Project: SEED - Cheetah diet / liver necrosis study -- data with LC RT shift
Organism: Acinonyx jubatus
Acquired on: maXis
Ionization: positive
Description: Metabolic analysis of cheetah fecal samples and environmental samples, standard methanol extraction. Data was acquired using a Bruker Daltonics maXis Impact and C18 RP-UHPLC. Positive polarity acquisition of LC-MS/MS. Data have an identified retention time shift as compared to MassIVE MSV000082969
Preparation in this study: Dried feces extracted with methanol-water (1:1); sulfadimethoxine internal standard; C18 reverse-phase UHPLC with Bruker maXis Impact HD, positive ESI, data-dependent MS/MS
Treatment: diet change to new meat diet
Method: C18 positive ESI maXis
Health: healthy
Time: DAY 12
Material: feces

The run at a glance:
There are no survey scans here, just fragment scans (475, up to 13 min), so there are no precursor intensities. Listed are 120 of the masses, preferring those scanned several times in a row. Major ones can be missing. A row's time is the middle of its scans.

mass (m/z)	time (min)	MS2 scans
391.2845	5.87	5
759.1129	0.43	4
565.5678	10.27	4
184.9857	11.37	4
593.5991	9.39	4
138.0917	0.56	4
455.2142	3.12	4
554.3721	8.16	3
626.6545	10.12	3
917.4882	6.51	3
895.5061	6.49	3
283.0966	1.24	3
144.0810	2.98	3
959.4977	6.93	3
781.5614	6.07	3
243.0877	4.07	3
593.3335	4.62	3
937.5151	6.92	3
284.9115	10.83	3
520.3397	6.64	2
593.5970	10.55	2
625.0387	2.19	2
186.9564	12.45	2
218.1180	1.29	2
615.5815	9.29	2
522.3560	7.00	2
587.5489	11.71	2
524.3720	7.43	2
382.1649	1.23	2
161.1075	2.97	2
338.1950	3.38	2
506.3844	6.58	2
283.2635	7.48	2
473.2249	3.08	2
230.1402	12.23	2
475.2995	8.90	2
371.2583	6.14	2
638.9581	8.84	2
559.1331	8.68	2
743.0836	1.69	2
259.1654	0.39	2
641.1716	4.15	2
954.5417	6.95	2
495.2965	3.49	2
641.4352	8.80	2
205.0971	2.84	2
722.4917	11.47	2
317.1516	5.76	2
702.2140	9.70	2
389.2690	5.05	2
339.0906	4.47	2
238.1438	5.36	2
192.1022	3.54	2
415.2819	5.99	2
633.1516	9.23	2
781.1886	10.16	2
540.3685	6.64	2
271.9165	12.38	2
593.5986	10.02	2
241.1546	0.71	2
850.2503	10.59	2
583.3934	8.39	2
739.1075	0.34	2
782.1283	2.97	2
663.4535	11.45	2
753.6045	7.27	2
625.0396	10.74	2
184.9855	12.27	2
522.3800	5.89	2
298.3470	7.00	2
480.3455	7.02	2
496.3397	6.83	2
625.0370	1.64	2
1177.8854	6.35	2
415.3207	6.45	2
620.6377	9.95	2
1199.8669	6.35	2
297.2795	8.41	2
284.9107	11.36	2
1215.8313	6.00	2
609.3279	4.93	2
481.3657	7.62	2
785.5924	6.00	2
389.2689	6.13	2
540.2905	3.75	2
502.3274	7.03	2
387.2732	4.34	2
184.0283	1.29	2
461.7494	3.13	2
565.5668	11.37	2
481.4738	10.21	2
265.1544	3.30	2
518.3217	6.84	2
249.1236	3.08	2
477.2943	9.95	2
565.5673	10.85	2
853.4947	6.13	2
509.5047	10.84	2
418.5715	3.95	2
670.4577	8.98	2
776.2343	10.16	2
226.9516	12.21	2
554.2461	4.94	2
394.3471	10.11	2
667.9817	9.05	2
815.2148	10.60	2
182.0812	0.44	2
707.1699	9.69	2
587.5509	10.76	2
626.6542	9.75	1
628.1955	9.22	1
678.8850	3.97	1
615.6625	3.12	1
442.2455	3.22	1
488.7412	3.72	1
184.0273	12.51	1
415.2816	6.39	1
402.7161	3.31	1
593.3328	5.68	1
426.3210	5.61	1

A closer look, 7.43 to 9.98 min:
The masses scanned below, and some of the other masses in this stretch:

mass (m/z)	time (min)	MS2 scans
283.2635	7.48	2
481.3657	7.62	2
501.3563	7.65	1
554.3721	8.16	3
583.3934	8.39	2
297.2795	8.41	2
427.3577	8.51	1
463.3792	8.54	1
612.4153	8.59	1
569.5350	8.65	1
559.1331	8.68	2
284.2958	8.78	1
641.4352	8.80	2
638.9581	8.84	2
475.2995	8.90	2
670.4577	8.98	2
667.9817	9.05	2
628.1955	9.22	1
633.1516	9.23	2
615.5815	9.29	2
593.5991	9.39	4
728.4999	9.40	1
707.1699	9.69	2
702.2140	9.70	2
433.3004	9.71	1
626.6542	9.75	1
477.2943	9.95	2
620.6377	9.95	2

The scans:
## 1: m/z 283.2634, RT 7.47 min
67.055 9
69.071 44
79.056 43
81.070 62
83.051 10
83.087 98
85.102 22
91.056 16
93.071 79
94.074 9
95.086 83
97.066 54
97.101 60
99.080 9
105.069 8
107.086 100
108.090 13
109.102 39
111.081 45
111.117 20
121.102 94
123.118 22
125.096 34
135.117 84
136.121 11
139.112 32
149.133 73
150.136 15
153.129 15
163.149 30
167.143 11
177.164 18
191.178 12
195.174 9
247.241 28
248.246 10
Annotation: Ion C18H35O2+, likely [M+H]+ of C18H34O2; structure open. Likely class: Fatty Acyls.
Peak formulas, by exact mass: m/z 167.143 C11H19O+; m/z 153.129 C10H17O+; m/z 149.133 C11H17+; m/z 139.112 C9H15O+; m/z 135.117 C10H15+; m/z 125.096 C8H13O+; m/z 123.118 C9H15+; m/z 121.102 C9H13+; m/z 111.117 C8H15+; m/z 111.081 C7H11O+; m/z 109.102 C8H13+; m/z 107.086 C8H11+; m/z 105.069 C8H9+; m/z 99.080 C6H11O+; m/z 97.101 C7H13+; m/z 97.066 C6H9O+; m/z 95.086 C7H11+; m/z 93.071 C7H9+; m/z 85.102 C6H13+; m/z 83.087 C6H11+; m/z 81.070 C6H9+; m/z 67.055 C5H7+

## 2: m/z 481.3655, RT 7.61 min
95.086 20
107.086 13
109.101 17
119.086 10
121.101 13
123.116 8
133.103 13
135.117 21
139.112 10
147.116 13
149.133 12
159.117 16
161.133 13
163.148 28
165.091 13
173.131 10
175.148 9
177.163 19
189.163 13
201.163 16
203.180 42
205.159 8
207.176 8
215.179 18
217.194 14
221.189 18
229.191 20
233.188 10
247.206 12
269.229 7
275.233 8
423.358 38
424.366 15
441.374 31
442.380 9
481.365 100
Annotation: Ion C30H50NaO3+, likely [M+Na]+ of C30H50O3; structure open.
Peak formulas, by exact mass: m/z 481.365 C30H50NaO3+ (precursor); m/z 441.374 C30H49O2+ (loss of HNaO); m/z 247.206 C17H27O+; m/z 233.188 C14H26NaO+; m/z 221.189 C13H26NaO+; m/z 215.179 C16H23+; m/z 205.159 C14H21O+; m/z 203.180 C15H23+; m/z 201.163 C15H21+; m/z 175.148 C13H19+; m/z 165.091 C10H13O2+; m/z 163.148 C12H19+; m/z 161.133 C12H17+; m/z 159.117 C12H15+; m/z 149.133 C11H17+; m/z 139.112 C9H15O+; m/z 135.117 C10H15+; m/z 123.116 C9H15+; m/z 121.101 C9H13+; m/z 119.086 C9H11+; m/z 109.101 C8H13+; m/z 107.086 C8H11+; m/z 95.086 C7H11+

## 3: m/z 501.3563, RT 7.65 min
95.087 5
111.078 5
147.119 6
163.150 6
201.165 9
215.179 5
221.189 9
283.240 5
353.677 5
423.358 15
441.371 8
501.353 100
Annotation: Tentative composition C29H50NaO5+. A better scan would help confirm this.

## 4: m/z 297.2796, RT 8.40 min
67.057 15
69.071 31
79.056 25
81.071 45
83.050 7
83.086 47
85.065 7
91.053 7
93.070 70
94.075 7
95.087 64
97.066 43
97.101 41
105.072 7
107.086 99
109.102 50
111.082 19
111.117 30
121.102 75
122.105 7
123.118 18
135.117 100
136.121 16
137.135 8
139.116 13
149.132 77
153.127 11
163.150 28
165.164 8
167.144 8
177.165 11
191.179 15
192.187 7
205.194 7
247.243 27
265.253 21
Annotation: Ion C19H37O2+, likely [M+H]+ of C19H36O2; structure open. Likely class: Fatty Acyls.
Peak formulas, by exact mass: m/z 265.253 C18H33O+ (loss of CH4O); m/z 247.243 C18H31+; m/z 167.144 C11H19O+; m/z 165.164 C12H21+; m/z 153.127 C10H17O+; m/z 149.132 C11H17+; m/z 135.117 C10H15+; m/z 123.118 C9H15+; m/z 121.102 C9H13+; m/z 111.117 C8H15+; m/z 111.082 C7H11O+; m/z 107.086 C8H11+; m/z 97.101 C7H13+; m/z 97.066 C6H9O+; m/z 95.087 C7H11+; m/z 93.070 C7H9+; m/z 85.065 C5H9O+; m/z 83.086 C6H11+; m/z 83.050 C5H7O+; m/z 81.071 C6H9+; m/z 69.071 C5H9+

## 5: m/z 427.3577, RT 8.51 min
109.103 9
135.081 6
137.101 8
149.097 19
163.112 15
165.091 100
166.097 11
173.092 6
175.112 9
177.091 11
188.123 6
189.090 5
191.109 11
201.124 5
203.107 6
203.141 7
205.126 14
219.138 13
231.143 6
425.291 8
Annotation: Ion C29H47O2+, likely [M+H]+ of C29H46O2; structure open. Likely class: Prenol lipids. A better scan would help confirm this.
Peak formulas, by exact mass: m/z 219.138 C14H19O2+; m/z 203.107 C13H15O2+; m/z 189.090 C12H13O2+; m/z 177.091 C11H13O2+; m/z 175.112 C12H15O+; m/z 165.091 C10H13O2+; m/z 163.112 C11H15O+; m/z 149.097 C10H13O+; m/z 135.081 C9H11O+

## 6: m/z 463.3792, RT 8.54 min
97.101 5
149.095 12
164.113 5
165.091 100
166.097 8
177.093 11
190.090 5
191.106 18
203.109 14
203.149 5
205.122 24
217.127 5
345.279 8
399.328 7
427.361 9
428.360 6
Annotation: Ion C29H51O4+, likely [M+H]+ of C29H50O4; structure open. Likely class: Prenol lipids. A better scan would help confirm this.
Peak formulas, by exact mass: m/z 399.328 C27H43O2+; m/z 345.279 C23H37O2+; m/z 205.122 C13H17O2+; m/z 191.106 C12H15O2+; m/z 165.091 C10H13O2+; m/z 97.101 C7H13+
Candidates for C29H50O4 [M+H]+, with the chance of each: 0.20 Cc1c(C)c2c(c(C)c1O)CCC(C)(CCCC(C)CCCC(C)(O)CCCC(C)(C)O)O2; 0.07 Cc1c(C)c2c(c(C)c1O)CCC(C)(CCCC(C)CC(O)CC(C)CCCC(C)(C)O)O2; 0.73 something else

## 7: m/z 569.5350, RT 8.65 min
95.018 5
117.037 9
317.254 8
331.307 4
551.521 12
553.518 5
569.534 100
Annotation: Reads as inorganic or metal-containing ion. A better scan would help confirm this.

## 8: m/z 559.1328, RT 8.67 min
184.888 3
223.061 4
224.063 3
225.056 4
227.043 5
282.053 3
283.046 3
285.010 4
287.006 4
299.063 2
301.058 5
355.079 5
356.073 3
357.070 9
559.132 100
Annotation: Reads as siloxane background ion. A better scan would help confirm this.

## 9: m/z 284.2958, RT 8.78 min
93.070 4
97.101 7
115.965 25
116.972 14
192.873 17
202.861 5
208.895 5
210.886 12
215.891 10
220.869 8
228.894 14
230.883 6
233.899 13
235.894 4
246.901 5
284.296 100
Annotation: Reads as inorganic or metal-containing ion.

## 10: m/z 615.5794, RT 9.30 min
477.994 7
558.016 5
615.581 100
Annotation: The ion is C38H76N2NaO2+. This ion alone may not settle the call.

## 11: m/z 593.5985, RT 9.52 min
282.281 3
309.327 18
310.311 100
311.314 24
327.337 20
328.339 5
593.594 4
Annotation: [M+H]+ of C38H76N2O2; probably CCCCCCCCCCCCCCCCCC(=O)NCCNC(=O)CCCCCCCCCCCCCCCCC or a near isomer. Likely class: Fatty Acyls.
Peak formulas, by exact mass: m/z 593.594 C38H77N2O2+ (precursor); m/z 327.337 C20H43N2O+; m/z 310.311 C20H40NO+; m/z 309.327 C20H41N2+

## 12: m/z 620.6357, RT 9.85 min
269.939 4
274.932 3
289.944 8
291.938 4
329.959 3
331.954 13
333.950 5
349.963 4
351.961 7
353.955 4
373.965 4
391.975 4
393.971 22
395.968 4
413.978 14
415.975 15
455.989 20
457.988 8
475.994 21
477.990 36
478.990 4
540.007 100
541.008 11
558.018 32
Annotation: Reads as inorganic or metal-containing ion. A better scan would help confirm this.

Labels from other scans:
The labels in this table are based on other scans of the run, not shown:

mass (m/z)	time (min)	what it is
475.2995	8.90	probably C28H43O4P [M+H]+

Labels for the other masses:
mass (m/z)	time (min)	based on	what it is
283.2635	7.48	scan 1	probably C18H34O2 [M+H]+
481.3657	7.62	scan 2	probably C30H50O3 [M+Na]+
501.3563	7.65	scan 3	tentatively C29H50NaO5+
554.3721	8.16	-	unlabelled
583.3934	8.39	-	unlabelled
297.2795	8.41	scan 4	probably C19H36O2 [M+H]+
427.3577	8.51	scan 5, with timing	probably [M+H-2H2O]+ of the molecule that gives 463.3792 (C29H50O4)
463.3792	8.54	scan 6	probably C29H50O4 [M+H]+
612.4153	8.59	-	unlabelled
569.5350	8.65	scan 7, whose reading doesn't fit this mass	unlabelled
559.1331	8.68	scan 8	probably a siloxane background ion
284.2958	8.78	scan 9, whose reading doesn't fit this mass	unlabelled
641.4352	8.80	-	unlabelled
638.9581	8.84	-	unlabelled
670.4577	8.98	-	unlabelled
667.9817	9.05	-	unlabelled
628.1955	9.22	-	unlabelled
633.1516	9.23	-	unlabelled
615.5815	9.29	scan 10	probably C38H76N2NaO2+
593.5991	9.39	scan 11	likely CCCCCCCCCCCCCCCCCC(=O)NCCNC(=O)CCCCCCCCCCCCCCCCC or an isomer, C38H76N2O2 [M+H]+, usually a lab contaminant
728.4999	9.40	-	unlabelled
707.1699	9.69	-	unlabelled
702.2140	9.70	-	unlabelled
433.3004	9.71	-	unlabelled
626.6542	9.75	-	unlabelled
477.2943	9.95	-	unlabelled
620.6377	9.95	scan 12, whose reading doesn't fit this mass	unlabelled

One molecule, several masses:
- At 8.54 min, 2 masses probably come from one molecule, C29H50O4: 463.3792 [M+H]+ and 427.3577 [M+H-2H2O]+.